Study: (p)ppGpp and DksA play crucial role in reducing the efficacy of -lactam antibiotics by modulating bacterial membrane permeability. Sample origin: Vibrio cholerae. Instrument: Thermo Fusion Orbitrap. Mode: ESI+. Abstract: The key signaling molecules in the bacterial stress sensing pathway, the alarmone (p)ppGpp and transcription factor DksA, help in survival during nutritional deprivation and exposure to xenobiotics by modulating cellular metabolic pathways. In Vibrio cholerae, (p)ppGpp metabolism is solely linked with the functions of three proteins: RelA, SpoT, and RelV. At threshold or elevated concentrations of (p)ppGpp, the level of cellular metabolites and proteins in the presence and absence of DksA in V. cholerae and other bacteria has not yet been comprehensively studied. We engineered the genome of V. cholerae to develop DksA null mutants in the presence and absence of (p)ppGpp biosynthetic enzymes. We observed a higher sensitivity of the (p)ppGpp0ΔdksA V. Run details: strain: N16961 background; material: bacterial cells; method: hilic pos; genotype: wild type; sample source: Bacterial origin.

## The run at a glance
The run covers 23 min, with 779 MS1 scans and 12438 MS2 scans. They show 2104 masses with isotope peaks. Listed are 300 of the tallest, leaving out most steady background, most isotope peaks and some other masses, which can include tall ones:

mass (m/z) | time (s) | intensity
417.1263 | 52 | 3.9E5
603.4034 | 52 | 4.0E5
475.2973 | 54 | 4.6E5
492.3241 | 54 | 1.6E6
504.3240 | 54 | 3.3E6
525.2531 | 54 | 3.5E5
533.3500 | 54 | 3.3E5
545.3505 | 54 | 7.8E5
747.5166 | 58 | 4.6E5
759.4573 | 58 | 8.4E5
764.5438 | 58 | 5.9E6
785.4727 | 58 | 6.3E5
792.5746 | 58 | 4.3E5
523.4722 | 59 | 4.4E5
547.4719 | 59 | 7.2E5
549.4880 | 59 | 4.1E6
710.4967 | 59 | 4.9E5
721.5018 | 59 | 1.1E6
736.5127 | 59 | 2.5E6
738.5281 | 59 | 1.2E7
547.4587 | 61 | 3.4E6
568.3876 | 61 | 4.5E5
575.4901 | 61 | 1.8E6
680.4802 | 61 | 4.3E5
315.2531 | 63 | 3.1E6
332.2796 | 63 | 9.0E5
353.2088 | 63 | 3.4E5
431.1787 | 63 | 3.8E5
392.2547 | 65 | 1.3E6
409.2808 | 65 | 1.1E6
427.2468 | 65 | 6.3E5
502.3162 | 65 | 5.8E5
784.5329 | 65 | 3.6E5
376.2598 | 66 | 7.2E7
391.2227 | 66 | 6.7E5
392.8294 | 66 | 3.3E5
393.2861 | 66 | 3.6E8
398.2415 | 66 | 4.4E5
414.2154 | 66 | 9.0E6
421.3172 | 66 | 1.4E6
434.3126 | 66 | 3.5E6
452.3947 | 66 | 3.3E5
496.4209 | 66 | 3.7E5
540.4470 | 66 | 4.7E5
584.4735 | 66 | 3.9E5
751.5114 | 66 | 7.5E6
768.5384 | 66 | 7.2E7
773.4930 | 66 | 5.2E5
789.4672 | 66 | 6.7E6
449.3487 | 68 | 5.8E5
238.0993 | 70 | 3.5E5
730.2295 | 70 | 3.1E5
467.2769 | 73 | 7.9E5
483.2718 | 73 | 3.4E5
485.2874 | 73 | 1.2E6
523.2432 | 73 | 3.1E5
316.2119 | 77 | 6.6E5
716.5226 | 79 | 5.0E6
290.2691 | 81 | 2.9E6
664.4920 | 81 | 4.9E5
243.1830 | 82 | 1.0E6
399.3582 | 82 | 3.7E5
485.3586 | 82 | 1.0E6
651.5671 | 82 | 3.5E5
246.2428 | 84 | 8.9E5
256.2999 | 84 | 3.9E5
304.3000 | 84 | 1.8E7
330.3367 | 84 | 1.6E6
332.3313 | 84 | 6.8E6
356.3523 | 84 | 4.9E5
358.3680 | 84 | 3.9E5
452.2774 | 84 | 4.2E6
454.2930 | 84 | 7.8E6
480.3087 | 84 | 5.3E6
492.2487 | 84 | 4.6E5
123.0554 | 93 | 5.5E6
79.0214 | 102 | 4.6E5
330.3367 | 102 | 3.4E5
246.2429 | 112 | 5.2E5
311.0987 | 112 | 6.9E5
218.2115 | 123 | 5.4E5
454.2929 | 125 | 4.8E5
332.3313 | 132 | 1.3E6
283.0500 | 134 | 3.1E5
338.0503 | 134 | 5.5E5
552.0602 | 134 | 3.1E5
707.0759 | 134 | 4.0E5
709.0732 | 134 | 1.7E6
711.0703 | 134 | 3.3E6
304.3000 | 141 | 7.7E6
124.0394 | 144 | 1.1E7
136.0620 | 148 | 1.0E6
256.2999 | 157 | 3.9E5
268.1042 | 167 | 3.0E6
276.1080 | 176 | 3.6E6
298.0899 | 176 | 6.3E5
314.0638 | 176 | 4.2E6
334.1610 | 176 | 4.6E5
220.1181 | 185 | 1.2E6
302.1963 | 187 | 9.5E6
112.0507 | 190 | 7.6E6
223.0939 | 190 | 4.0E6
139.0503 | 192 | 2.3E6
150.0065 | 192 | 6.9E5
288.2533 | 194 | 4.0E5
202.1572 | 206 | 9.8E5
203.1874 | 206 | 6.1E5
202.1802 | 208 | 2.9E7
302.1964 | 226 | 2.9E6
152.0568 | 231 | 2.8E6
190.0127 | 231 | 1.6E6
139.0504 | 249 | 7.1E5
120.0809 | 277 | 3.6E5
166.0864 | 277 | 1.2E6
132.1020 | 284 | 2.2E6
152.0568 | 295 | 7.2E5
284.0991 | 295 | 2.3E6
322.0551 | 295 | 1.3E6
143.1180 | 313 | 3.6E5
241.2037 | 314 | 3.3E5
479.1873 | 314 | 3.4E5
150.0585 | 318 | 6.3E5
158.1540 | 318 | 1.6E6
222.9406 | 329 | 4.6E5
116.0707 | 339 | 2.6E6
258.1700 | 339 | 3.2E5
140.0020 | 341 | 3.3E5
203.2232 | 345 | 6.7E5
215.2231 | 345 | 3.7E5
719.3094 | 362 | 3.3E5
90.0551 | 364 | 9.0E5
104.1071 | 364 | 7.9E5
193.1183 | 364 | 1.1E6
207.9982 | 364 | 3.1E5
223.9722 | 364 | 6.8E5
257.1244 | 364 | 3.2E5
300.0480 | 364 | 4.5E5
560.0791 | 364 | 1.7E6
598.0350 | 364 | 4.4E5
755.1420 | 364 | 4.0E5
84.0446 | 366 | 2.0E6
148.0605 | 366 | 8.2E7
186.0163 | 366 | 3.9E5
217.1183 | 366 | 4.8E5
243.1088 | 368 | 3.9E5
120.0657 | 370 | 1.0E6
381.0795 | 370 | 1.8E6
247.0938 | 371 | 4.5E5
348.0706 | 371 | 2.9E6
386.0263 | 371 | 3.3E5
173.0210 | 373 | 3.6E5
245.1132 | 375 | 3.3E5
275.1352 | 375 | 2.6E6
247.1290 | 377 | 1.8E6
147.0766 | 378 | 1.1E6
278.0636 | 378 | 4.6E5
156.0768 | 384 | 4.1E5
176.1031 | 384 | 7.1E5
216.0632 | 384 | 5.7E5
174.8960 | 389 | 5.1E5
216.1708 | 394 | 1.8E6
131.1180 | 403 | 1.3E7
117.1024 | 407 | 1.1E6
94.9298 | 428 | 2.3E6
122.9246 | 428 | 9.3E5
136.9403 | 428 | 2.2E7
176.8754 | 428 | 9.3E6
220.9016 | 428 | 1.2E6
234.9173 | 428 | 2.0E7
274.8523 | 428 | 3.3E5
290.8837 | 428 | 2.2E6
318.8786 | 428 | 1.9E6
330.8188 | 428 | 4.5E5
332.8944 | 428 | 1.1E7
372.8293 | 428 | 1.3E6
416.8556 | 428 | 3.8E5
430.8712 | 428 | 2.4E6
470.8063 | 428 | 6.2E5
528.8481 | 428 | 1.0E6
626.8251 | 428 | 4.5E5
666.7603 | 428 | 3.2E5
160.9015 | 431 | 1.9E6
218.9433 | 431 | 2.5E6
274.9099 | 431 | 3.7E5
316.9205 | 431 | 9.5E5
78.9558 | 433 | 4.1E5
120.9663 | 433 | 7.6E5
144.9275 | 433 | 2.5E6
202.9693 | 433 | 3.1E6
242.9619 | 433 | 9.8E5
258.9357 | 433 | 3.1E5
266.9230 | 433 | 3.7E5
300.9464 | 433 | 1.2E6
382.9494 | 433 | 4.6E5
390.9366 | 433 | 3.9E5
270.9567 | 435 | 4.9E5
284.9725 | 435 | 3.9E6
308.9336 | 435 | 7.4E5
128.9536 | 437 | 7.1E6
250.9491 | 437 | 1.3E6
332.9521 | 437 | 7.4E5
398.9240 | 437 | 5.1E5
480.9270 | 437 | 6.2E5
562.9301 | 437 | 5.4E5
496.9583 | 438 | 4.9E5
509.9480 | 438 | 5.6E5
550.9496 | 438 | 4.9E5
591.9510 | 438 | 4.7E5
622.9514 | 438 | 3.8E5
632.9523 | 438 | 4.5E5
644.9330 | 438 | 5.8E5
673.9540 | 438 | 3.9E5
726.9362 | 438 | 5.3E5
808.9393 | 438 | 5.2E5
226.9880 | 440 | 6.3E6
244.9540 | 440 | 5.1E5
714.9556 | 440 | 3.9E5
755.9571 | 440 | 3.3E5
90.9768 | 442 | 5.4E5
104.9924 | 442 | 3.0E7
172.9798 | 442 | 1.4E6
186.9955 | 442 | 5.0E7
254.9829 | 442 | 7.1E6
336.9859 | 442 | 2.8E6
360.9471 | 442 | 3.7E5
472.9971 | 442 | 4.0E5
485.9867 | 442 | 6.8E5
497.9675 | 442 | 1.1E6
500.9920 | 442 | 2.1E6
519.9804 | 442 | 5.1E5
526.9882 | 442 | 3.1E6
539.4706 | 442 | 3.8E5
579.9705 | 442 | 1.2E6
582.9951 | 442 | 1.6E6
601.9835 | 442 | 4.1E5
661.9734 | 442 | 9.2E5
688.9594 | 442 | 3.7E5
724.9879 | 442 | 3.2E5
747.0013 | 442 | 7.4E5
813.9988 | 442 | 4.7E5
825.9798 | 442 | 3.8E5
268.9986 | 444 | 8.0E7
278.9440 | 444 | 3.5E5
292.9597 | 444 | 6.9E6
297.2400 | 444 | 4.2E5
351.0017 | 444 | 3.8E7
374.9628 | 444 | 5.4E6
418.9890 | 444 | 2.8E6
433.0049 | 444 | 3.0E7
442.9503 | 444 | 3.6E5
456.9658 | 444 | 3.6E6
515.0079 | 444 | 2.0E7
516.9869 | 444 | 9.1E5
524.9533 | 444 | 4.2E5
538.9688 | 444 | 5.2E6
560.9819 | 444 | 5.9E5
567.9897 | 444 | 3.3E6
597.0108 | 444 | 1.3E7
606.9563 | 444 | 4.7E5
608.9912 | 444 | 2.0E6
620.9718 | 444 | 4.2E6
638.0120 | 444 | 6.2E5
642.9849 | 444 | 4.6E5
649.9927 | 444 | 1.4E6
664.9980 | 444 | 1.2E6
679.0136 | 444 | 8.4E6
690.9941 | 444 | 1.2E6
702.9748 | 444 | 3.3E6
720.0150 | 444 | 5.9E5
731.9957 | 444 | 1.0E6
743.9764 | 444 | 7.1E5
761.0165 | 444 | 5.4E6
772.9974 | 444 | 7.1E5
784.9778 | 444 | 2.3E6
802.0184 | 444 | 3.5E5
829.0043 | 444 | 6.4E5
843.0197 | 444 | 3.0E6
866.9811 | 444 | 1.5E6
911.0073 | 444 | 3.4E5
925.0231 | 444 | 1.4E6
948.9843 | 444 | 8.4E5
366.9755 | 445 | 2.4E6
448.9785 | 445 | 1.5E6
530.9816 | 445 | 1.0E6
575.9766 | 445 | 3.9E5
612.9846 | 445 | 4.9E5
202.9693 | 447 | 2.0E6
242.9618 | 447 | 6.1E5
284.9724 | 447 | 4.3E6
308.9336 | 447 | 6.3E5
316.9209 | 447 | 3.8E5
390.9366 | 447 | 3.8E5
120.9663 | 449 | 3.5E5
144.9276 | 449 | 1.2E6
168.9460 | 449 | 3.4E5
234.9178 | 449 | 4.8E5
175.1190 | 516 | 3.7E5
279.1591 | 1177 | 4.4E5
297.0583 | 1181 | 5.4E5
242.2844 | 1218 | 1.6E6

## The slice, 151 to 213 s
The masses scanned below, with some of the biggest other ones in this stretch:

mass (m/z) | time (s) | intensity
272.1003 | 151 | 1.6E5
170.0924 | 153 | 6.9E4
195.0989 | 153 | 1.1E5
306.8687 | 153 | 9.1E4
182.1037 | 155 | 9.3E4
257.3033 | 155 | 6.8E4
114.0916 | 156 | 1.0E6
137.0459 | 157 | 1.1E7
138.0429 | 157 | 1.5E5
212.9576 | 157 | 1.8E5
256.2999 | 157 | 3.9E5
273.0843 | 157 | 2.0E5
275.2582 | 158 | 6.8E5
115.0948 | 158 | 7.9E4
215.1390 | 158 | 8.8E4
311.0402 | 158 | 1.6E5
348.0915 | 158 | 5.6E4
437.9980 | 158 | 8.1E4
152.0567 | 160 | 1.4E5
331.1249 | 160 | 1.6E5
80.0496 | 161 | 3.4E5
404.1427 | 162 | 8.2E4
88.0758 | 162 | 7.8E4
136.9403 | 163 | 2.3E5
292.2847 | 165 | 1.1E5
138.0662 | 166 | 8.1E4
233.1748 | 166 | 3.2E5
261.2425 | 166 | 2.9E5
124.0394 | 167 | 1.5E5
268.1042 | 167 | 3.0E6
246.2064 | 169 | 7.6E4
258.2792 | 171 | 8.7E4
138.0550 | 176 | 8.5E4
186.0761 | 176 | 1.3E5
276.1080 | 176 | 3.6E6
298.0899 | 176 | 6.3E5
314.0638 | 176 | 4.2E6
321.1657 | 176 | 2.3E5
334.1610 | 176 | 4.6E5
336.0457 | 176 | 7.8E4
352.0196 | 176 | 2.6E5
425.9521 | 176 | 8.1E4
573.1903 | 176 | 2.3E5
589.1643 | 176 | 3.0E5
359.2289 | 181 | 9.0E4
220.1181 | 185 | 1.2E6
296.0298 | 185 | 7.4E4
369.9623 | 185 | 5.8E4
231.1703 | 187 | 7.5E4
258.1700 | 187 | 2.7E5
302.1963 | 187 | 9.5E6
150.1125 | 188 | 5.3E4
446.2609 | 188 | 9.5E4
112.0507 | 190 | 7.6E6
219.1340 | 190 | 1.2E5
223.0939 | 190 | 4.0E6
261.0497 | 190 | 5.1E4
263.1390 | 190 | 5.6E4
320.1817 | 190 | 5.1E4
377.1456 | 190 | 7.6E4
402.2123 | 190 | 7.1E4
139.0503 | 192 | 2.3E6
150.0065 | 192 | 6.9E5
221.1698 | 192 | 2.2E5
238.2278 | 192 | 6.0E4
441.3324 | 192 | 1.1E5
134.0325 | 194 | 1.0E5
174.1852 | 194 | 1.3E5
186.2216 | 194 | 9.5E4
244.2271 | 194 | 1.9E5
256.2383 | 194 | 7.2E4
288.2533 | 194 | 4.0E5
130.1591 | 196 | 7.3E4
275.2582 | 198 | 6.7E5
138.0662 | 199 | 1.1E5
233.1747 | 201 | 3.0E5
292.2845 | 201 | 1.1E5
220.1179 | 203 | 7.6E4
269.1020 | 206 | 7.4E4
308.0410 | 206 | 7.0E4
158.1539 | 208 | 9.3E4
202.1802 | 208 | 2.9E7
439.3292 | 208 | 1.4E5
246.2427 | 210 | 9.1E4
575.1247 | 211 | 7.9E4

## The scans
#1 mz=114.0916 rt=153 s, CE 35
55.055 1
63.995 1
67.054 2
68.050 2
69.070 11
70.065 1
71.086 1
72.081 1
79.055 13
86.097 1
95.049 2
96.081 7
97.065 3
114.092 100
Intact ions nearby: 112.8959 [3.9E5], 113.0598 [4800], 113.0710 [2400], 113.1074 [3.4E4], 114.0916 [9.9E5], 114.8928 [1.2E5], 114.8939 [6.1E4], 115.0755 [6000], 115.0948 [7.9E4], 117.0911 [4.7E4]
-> The ion is C6H12NO+.
Peak assignments: 55.055 C4H7+ loss of C2H5NO | 67.054 C5H7+ loss of CH5NO | 68.050 C4H6N+ loss of C2H6O | 69.070 C5H9+ loss of CH3NO | 70.065 C4H8N+ loss of C2H4O | 71.086 C5H11+ loss of HNCO | 72.081 C4H10N+ loss of C2H2O | 79.055 C6H7+ loss of H2O + NH3 | 86.097 C5H12N+ loss of CO | 96.081 C6H10N+ loss of H2O | 97.065 C6H9O+ loss of NH3 | 114.092 C6H12NO+ (precursor)

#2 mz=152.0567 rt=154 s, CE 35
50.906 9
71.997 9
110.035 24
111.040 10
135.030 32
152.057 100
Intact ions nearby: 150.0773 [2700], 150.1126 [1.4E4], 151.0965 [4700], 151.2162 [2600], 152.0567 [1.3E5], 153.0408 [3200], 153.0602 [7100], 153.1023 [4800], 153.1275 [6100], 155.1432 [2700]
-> The ion is C5H6N5O+.
Peak assignments: 110.035 C4H4N3O+ loss of CH2N2 | 135.030 C5H3N4O+ loss of NH3 | 152.057 C5H6N5O+ (precursor)

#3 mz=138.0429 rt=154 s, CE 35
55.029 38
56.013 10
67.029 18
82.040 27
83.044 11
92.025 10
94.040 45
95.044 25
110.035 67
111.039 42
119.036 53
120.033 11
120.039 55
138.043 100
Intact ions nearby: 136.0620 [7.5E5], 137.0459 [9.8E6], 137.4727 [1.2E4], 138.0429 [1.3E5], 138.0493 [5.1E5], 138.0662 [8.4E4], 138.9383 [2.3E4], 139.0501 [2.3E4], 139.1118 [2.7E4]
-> Small ions: 110.035 C4H4N3O+, 94.040 C4H4N3+, 92.025 C4H2N3+, 82.040 C3H4N3+, 67.029 C3H3N2+, 55.029 C2H3N2+. The spectrum may be mixed.

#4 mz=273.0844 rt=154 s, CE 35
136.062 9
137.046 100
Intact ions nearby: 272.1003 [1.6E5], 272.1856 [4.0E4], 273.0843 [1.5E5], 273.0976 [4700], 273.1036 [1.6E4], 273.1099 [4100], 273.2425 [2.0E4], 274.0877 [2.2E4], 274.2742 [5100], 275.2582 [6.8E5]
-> The ion is C10H9N8O2+. Likely class: Imidazopyrimidines.
Peak assignments: 136.062 C5H6N5+ | 137.046 C5H5N4O+

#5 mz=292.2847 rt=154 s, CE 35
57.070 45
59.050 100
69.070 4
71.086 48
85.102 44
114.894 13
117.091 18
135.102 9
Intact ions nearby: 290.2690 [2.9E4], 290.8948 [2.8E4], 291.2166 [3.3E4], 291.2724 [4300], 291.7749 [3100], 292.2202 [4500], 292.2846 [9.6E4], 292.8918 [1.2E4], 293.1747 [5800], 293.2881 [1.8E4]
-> C16H38NO3+; most likely C16H34O3 as [M+NH4]+. No structure assigned.
Peak assignments: 57.070 C4H9+ | 59.050 C3H7O+ | 69.070 C5H9+ | 71.086 C5H11+ | 85.102 C6H13+ | 117.091 C6H13O2+ | 135.102 C6H15O3+

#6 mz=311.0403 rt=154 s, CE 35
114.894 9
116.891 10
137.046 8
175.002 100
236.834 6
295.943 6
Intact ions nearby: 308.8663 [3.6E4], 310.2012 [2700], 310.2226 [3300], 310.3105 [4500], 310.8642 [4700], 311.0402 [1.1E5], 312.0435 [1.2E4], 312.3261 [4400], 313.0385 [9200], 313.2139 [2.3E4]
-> The ion is C10H8KN8O2+. This ion alone may not settle the call.
Peak assignments: 137.046 C5H5N4O+ | 175.002 C5H4KN4O+

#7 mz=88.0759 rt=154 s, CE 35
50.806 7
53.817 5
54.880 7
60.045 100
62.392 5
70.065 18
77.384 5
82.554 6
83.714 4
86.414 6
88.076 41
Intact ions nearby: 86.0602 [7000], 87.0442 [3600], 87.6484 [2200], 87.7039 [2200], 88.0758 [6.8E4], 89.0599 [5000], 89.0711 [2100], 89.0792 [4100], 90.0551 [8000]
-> C4H10NO+; most likely C4H9NO as [M+H]+. No structure assigned.
Candidates for C4H9NO [M+H]+, with the chance of each: N-ethylacetamide, CCNC(C)=O (0.27) | Butyramide, CCCC(N)=O (0.08) | not listed (0.65)
Peak assignments: 60.045 C2H6NO+ loss of C2H4 | 70.065 C4H8N+ loss of H2O | 88.076 C4H10NO+ (precursor)

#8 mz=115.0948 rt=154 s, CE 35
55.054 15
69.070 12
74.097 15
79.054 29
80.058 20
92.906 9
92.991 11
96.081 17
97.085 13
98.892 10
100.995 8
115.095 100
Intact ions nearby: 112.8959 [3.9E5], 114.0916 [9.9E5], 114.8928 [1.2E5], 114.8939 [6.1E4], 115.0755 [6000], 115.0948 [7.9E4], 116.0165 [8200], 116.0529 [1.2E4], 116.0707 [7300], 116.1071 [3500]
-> [M+H]+ of C6H11NO; best candidate, uncertain: Caprolactam, OC1=NCCCCC1. The selected precursor is its M+1 isotope peak. The spectrum may be mixed.

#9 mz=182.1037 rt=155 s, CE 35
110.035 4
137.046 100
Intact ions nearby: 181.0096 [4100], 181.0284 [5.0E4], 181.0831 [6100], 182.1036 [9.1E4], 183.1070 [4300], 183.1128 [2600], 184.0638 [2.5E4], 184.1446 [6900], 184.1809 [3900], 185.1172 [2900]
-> C7H12N5O+; most likely C7H11N5O as [M+H]+. No structure assigned.
Peak assignments: 110.035 C4H4N3O+ loss of C3H8N2 | 137.046 C5H5N4O+ loss of C2H7N

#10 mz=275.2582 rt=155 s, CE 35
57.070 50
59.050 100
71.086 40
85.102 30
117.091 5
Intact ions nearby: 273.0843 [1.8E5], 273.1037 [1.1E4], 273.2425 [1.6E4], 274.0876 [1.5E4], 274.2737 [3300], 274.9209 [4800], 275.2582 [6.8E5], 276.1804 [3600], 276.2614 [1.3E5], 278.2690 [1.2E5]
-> C16H35O3+; most likely C16H34O3 as [M+H]+. No structure assigned.
Candidates for C16H34O3 [M+H]+, with the chance of each: 1-(1-decoxypropan-2-yloxy)propan-2-ol, CCCCCCCCCCOCC(C)OCC(C)O (0.11) | CC(C)CCCC(C)CCOCC(C)OCC(C)O (in silico) (0.08) | not listed (0.81)
Peak assignments: 57.070 C4H9+ | 59.050 C3H7O+ | 71.086 C5H11+ | 85.102 C6H13+ | 117.091 C6H13O2+

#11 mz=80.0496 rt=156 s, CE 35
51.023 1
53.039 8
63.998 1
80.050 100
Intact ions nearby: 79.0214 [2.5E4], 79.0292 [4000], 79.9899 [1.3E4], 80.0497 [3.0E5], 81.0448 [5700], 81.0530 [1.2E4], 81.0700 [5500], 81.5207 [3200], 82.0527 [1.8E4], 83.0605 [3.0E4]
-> The ion is C5H6N+. Possibly formed in the source.
Peak assignments: 51.023 C4H3+ loss of CH3N | 53.039 C4H5+ loss of HCN | 80.050 C5H6N+ (precursor)

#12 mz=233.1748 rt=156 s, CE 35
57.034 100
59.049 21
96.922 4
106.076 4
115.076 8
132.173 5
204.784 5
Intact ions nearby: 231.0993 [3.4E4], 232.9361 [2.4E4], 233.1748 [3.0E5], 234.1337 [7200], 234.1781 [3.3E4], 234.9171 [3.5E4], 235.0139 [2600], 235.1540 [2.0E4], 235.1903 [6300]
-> The ion is C12H25O4+.
Candidates, with the chance of each: C=CCOCC(C)OCC(C)OCC(C)O as [M+H]+ (0.05) | Tetrapropylene glycol, CC(O)COC(C)COC(C)COC(C)CO as [M+H-H2O]+ (0.05) | not listed (0.90)
Peak assignments: 57.034 C3H5O+ | 59.049 C3H7O+ | 115.076 C6H11O2+

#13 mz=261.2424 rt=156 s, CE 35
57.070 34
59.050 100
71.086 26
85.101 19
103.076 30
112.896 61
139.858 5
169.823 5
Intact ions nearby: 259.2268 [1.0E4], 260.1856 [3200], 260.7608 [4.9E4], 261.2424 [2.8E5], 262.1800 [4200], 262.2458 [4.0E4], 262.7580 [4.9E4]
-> C15H33O3+; most likely C15H32O3 as [M+H]+. No structure assigned. Likely class: Organooxygen compounds.
Candidates for C15H32O3 [M+H]+, with the chance of each: 1-[2-(2-methoxyethoxy)ethoxy]decane, CCCCCCCCCCOCCOCCOC (0.45) | not listed (0.55)
Peak assignments: 57.070 C4H9+ | 59.050 C3H7O+ | 71.086 C5H11+ | 85.101 C6H13+ | 103.076 C5H11O2+

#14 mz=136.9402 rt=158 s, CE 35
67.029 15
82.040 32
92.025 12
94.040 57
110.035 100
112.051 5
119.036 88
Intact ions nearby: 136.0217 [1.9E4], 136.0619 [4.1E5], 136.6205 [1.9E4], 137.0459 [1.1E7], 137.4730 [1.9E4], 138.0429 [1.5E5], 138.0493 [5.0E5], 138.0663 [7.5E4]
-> Not annotated. The spectrum may be mixed.

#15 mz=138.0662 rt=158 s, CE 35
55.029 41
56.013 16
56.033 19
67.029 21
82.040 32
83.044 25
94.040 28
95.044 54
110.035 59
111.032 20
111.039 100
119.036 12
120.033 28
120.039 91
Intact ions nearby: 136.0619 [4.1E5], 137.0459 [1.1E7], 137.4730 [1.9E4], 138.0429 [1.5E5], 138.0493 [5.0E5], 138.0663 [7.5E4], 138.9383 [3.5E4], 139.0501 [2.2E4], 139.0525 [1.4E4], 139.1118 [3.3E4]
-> Best ion formula, uncertain: C6H8N3O+. This scan alone may not settle the call. The spectrum may be mixed.

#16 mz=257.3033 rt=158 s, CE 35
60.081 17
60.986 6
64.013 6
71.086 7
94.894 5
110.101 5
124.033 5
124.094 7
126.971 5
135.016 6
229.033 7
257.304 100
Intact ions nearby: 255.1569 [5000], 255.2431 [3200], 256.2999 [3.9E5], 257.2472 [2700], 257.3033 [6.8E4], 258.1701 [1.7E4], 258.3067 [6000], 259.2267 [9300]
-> The ion is C17H38N+. The selected precursor is its M+1 isotope peak.

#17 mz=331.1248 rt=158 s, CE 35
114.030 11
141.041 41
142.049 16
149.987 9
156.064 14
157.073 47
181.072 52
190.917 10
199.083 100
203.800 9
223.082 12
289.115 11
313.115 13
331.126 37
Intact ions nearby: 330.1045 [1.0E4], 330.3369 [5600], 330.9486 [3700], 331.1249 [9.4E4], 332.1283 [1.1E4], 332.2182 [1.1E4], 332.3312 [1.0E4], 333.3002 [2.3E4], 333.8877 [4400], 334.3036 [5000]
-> C12H19N4O7+; most likely C12H18N4O7 as [M+H]+. No structure assigned.
Peak assignments: 114.030 C3H4N3O2+ | 141.041 C4H5N4O2+ | 142.049 C4H6N4O2+• | 156.064 C5H8N4O2+• | 157.073 C5H9N4O2+ | 199.083 C7H11N4O3+ | 223.082 C8H15O7+ | 289.115 C10H17N4O6+ loss of C2H2O | 313.115 C12H17N4O6+ loss of H2O | 331.126 C12H19N4O7+ (precursor)

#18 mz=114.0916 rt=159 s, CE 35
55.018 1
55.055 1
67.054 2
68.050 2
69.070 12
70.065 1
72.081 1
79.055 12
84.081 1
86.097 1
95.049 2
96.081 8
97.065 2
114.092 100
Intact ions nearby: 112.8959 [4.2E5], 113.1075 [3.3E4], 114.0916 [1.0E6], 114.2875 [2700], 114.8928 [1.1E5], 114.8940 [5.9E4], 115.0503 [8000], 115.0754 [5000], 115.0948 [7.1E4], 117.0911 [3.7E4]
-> The ion is C6H12NO+.
Peak assignments: 55.018 C3H3O+ loss of C3H9N | 55.055 C4H7+ loss of C2H5NO | 67.054 C5H7+ loss of CH5NO | 68.050 C4H6N+ loss of C2H6O | 69.070 C5H9+ loss of CH3NO | 70.065 C4H8N+ loss of C2H4O | 72.081 C4H10N+ loss of C2H2O | 79.055 C6H7+ loss of H2O + NH3 | 84.081 C5H10N+ loss of CH2O | 86.097 C5H12N+ loss of CO | 96.081 C6H10N+ loss of H2O | 97.065 C6H9O+ loss of NH3 | 114.092 C6H12NO+ (precursor)

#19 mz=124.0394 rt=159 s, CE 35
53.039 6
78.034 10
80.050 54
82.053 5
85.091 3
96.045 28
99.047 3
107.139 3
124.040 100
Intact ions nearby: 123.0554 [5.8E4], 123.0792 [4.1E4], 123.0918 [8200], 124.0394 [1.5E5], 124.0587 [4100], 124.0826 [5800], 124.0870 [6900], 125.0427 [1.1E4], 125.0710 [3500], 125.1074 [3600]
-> The ion is C6H6NO2+. Likely class: Pyridines and derivatives.
Peak assignments: 53.039 C4H5+ loss of C2HNO2 | 78.034 C5H4N+ loss of CH2O2 | 80.050 C5H6N+ loss of CO2 | 96.045 C5H6NO+ loss of CO | 124.040 C6H6NO2+ (precursor)

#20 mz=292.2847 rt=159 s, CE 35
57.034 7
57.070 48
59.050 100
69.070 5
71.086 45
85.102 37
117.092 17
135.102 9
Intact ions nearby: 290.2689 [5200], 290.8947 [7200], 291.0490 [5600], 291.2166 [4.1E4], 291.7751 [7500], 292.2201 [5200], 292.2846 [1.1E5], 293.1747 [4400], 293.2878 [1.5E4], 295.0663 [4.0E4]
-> C16H38NO3+; most likely C16H34O3 as [M+NH4]+. No structure assigned.
Peak assignments: 57.034 C3H5O+ | 57.070 C4H9+ | 59.050 C3H7O+ | 69.070 C5H9+ | 71.086 C5H11+ | 85.102 C6H13+ | 117.092 C6H13O2+ | 135.102 C6H15O3+

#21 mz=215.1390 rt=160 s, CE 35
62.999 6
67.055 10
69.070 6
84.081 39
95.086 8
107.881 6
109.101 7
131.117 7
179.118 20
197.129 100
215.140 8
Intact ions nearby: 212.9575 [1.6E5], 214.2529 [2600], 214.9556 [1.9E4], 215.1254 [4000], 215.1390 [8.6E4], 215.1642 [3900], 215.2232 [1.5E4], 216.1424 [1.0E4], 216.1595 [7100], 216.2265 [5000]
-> [M+H]+ of C10H18N2O3; a weak lead is Dethiobiotin, CC1NC(=O)NC1CCCCCC(=O)O or something close to it.
Candidates for C10H18N2O3 [M+H]+, with the chance of each: Dethiobiotin, CC1NC(=O)NC1CCCCCC(=O)O (0.45) | CC(=O)CCCCCC1NC(=O)NC1O (in silico) (0.04) | 6-[(4R,5R)-5-(hydroxymethyl)-2-oxoimidazolidin-4-yl]hexanal, O=CCCCCCC1NC(=O)NC1CO (0.04) | 2-[(4S,5R)-5-methyl-2-oxoimidazolidin-4-yl]hexanoic acid, CCCCC(C(=O)O)C1NC(=O)NC1C (0.04) | not listed (0.43)
Peak assignments: 67.055 C5H7+ | 69.070 C5H9+ | 84.081 C5H10N+ | 95.086 C7H11+ | 109.101 C8H13+ | 179.118 C10H15N2O+ loss of 2 H2O | 197.129 C10H17N2O2+ loss of H2O | 215.140 C10H19N2O3+ (precursor)

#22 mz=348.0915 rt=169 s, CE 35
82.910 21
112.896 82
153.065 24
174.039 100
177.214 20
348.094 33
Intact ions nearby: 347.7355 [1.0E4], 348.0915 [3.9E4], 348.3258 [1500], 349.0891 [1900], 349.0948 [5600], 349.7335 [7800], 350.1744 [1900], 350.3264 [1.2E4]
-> Best ion formula, uncertain: C12H15N5NaO6+. This ion alone may not settle the call.
Peak assignments: 174.039 C5H5N5NaO+ | 348.094 C12H15N5NaO6+ (precursor)

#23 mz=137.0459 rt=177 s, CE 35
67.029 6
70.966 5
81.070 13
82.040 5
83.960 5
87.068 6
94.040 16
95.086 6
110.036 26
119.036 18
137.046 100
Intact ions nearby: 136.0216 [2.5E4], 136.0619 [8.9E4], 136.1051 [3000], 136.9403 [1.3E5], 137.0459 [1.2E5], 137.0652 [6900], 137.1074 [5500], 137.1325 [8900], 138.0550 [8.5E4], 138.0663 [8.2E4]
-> Tentative: Hypoxanthine (C5H4N4O, [M+H]+), O=c1[nH]cnc2[nH]cnc12, or a close isomer. (Organoheterocyclic compounds / Imidazopyrimidines).
Peak assignments: 67.029 C3H3N2+ loss of C2H2N2O | 82.040 C3H4N3+ loss of C2HNO | 94.040 C4H4N3+ loss of HNCO | 110.036 C4H4N3O+ loss of HCN | 119.036 C5H3N4+ loss of H2O | 137.046 C5H5N4O+ (precursor)

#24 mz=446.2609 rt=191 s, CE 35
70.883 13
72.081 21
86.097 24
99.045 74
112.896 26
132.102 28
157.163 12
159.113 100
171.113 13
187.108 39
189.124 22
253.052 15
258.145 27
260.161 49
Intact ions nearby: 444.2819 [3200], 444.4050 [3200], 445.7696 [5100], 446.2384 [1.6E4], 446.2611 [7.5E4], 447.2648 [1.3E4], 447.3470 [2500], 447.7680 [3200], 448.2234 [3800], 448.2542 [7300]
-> C19H36N5O7+; most likely C19H35N5O7 as [M+H]+. No structure assigned.
Peak assignments: 72.081 C4H10N+ | 86.097 C5H12N+ | 99.045 C5H7O2+ | 132.102 C6H14NO2+ | 159.113 C7H15N2O2+ | 171.113 C8H15N2O2+ | 187.108 C8H15N2O3+ | 189.124 C8H17N2O3+ | 258.145 C11H20N3O4+ | 260.161 C11H22N3O4+

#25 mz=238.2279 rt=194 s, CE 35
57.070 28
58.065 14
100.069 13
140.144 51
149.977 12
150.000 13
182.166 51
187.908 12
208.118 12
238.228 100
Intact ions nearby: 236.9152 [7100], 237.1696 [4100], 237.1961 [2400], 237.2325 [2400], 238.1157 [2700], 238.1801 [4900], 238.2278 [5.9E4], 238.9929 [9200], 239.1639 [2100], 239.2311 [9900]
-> The ion is C14H28N3+.
Peak assignments: 57.070 C4H9+ | 58.065 C3H8N+ | 140.144 C9H18N+ loss of C5H10N2 | 182.166 C10H20N3+ loss of C4H8 | 238.228 C14H28N3+ (precursor)

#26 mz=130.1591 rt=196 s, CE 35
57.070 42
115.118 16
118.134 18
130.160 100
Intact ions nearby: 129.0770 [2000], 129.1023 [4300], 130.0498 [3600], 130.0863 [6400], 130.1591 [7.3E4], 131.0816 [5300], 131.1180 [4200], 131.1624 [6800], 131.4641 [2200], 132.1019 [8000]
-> The ion is C8H20N+. Likely class: Organonitrogen compounds.
Peak assignments: 57.070 C4H9+ loss of C4H11N | 130.160 C8H20N+ (precursor)

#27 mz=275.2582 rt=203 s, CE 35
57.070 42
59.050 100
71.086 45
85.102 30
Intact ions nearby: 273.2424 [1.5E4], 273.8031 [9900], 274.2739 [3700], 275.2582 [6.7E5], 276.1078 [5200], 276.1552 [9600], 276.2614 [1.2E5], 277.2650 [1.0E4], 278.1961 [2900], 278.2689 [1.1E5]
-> C16H35O3+; most likely C16H34O3 as [M+H]+. No structure assigned.
Candidates for C16H34O3 [M+H]+, with the chance of each: 1-(1-decoxypropan-2-yloxy)propan-2-ol, CCCCCCCCCCOCC(C)OCC(C)O (0.11) | CC(C)CCCC(C)CCOCC(C)OCC(C)O (in silico) (0.08) | not listed (0.81)
Peak assignments: 57.070 C4H9+ | 59.050 C3H7O+ | 71.086 C5H11+ | 85.102 C6H13+

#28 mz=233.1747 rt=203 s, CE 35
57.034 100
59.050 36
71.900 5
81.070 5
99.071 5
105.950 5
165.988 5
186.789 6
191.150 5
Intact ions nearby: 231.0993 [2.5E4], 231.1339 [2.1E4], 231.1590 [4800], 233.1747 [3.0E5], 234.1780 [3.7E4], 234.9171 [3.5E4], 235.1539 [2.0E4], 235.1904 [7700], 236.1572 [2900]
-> The ion is C12H25O4+.
Candidates, with the chance of each: C=CCOCC(C)OCC(C)OCC(C)O as [M+H]+ (0.05) | Tetrapropylene glycol, CC(O)COC(C)COC(C)COC(C)CO as [M+H-H2O]+ (0.05) | not listed (0.90)
Peak assignments: 57.034 C3H5O+ | 59.050 C3H7O+ | 81.070 C6H9+

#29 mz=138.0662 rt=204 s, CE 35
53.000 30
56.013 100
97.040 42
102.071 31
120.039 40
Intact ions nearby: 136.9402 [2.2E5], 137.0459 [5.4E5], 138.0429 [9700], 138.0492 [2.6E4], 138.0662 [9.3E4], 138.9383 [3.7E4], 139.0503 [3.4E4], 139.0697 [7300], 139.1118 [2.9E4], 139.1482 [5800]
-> The ion is C6H8N3O+.
Peak assignments: 56.013 C2H2NO+ loss of C4H6N2 | 97.040 C4H5N2O+ loss of C2H3N

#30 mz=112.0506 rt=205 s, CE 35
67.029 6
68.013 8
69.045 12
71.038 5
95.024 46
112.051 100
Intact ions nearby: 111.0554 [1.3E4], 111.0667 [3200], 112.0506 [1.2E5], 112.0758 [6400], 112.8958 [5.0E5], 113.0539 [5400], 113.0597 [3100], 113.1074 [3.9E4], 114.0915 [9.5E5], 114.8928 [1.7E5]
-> C4H6N3O+; most likely C4H5N3O as [M+H]+. No structure assigned.
Candidates for C4H5N3O [M+H]+, with the chance of each: Cytosine, N=c1ccnc(O)[nH]1 (0.35) | not listed (0.65)
Peak assignments: 67.029 C3H3N2+ loss of CH3NO | 68.013 C3H2NO+ loss of CH4N2 | 69.045 C3H5N2+ loss of HNCO | 95.024 C4H3N2O+ loss of NH3 | 112.051 C4H6N3O+ (precursor)

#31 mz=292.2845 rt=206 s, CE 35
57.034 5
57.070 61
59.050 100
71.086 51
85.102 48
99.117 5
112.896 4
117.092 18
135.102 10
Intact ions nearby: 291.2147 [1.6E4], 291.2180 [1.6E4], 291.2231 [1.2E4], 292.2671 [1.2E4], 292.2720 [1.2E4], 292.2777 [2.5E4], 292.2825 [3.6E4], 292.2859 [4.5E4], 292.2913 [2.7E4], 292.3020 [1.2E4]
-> C16H38NO3+; most likely C16H34O3 as [M+NH4]+. No structure assigned.
Peak assignments: 57.034 C3H5O+ | 57.070 C4H9+ | 59.050 C3H7O+ | 71.086 C5H11+ | 85.102 C6H13+ | 99.117 C7H15+ | 117.092 C6H13O2+ | 135.102 C6H15O3+

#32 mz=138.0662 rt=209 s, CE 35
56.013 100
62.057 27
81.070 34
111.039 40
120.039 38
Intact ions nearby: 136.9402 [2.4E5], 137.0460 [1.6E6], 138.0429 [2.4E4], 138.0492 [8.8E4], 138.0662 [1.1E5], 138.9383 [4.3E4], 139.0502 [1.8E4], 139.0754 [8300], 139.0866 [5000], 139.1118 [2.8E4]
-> Best ion formula, uncertain: C6H8N3O+. The spectrum may be mixed.

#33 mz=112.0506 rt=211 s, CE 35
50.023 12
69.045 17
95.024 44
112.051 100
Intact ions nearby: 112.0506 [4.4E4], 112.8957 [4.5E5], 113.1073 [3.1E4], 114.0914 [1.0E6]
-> C4H6N3O+; most likely C4H5N3O as [M+H]+. No structure assigned.
Candidates for C4H5N3O [M+H]+, with the chance of each: Cytosine, N=c1ccnc(O)[nH]1 (0.48) | Imexon, NC1=NC(=O)N2CC12 (0.09) | not listed (0.43)
Peak assignments: 69.045 C3H5N2+ loss of HNCO | 95.024 C4H3N2O+ loss of NH3 | 112.051 C4H6N3O+ (precursor)

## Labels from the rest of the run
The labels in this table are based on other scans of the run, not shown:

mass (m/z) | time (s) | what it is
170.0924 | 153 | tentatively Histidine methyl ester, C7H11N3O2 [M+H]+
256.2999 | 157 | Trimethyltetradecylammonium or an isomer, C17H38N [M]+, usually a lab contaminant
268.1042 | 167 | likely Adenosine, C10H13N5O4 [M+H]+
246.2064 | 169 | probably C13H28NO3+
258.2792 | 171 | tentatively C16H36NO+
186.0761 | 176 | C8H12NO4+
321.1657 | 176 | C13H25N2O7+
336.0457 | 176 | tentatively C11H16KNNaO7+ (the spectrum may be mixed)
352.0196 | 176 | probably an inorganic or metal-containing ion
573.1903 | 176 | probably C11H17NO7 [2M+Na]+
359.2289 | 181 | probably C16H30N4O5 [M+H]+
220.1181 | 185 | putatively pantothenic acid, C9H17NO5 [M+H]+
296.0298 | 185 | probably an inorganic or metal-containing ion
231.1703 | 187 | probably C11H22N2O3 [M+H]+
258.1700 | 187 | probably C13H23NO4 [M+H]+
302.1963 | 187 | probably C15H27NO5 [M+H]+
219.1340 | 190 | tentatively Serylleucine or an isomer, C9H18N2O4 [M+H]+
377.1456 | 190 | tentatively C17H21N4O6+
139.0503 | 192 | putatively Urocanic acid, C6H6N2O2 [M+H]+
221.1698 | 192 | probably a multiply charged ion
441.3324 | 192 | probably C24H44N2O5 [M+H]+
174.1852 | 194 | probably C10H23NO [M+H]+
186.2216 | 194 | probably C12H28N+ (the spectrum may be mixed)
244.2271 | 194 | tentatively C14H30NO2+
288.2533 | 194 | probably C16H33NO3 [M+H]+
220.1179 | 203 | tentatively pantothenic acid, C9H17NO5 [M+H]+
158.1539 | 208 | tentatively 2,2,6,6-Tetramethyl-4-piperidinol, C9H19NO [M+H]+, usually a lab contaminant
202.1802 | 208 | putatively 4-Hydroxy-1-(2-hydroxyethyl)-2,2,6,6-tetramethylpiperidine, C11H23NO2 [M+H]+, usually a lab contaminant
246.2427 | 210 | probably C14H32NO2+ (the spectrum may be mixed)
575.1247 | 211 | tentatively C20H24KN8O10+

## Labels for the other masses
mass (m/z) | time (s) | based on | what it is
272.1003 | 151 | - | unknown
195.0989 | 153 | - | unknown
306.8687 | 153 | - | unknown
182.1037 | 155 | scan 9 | probably C7H11N5O [M+H]+
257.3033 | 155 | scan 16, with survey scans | probably an isotope peak of 256.2999
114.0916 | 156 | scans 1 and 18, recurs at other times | C6H12NO+ (perhaps background, or a peak's tail)
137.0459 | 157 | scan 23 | tentatively Hypoxanthine or an isomer, C5H4N4O [M+H]+
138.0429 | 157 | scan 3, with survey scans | probably an isotope peak of 137.0459
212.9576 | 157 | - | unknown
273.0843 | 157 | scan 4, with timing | probably [2M+H]+ of the molecule that gives 137.0459 (tentatively Hypoxanthine or an isomer)
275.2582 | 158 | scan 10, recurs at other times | probably C16H34O3 [M+H]+ (perhaps background, or a peak's tail)
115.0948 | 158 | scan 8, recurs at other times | perhaps an isotope peak of C6H12NO+ (perhaps background, or a peak's tail)
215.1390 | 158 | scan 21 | tentatively Dethiobiotin or an isomer, C10H18N2O3 [M+H]+
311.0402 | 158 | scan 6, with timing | probably [2M+K]+ of the molecule that gives 137.0459 (tentatively Hypoxanthine or an isomer)
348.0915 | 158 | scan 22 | tentatively C12H15N5NaO6+
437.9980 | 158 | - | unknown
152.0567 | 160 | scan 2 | C5H6N5O+
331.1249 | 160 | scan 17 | probably C12H18N4O7 [M+H]+
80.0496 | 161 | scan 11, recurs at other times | C5H6N+ (perhaps background, or a peak's tail)
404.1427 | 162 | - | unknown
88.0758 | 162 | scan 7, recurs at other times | probably C4H9NO [M+H]+ (perhaps background, or a peak's tail)
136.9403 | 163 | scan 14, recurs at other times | unknown (perhaps background, or a peak's tail)
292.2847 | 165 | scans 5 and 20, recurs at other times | probably C16H34O3 [M+NH4]+ (perhaps background, or a peak's tail)
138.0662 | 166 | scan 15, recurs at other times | tentatively C6H8N3O+ (the spectrum may be mixed) (perhaps background, or a peak's tail)
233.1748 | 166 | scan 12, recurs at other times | C12H25O4+ (perhaps background, or a peak's tail)
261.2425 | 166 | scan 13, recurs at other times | probably C15H32O3 [M+H]+ (perhaps background, or a peak's tail)
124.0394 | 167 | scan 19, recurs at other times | C6H6NO2+ (perhaps background, or a peak's tail)
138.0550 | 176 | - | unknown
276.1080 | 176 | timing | probably [M+H]+ of the molecule that gives 573.1903 (C11H17NO7)
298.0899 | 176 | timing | probably [M+Na]+ of the molecule that gives 573.1903 (C11H17NO7)
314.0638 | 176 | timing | probably [M+K]+ of the molecule that gives 573.1903 (C11H17NO7)
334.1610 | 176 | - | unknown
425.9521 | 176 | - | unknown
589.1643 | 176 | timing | probably [2M+K]+ of the molecule that gives 573.1903 (C11H17NO7)
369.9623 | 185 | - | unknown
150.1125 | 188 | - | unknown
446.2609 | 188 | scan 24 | probably C19H35N5O7 [M+H]+
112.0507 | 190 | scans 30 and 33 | probably C4H5N3O [M+H]+
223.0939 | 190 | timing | probably [2M+H]+ of the molecule that gives 112.0507 (C4H5N3O)
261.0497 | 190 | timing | probably [2M+K]+ of the molecule that gives 112.0507 (C4H5N3O)
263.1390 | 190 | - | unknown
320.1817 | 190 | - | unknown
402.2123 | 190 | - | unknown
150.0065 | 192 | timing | probably [M+K]+ of the molecule that gives 112.0507 (C4H5N3O)
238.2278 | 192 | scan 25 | C14H28N3+
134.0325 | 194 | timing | probably [M+Na]+ of the molecule that gives 112.0507 (C4H5N3O)
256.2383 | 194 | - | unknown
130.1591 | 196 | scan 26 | C8H20N+
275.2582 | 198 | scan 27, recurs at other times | probably C16H34O3 [M+H]+ (perhaps background, or a peak's tail)
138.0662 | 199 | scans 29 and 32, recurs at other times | C6H8N3O+ (perhaps background, or a peak's tail)
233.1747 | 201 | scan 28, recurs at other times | C12H25O4+ (perhaps background, or a peak's tail)
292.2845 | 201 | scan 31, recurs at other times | probably C16H34O3 [M+NH4]+ (perhaps background, or a peak's tail)
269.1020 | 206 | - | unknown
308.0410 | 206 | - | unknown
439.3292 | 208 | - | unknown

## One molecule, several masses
- At 157 s, 3 masses probably come from one molecule, tentatively Hypoxanthine or an isomer (C5H4N4O): 137.0459 [M+H]+, 273.0843 [2M+H]+ and 311.0402 [2M+K]+.
- At 176 s, 5 masses probably come from one molecule, C11H17NO7: 573.1903 [2M+Na]+, 276.1080 [M+H]+, 298.0899 [M+Na]+, 314.0638 [M+K]+ and 589.1643 [2M+K]+.
- At 190 s, 5 masses probably come from one molecule, C4H5N3O: 112.0507 [M+H]+, 134.0325 [M+Na]+, 150.0065 [M+K]+, 223.0939 [2M+H]+ and 261.0497 [2M+K]+.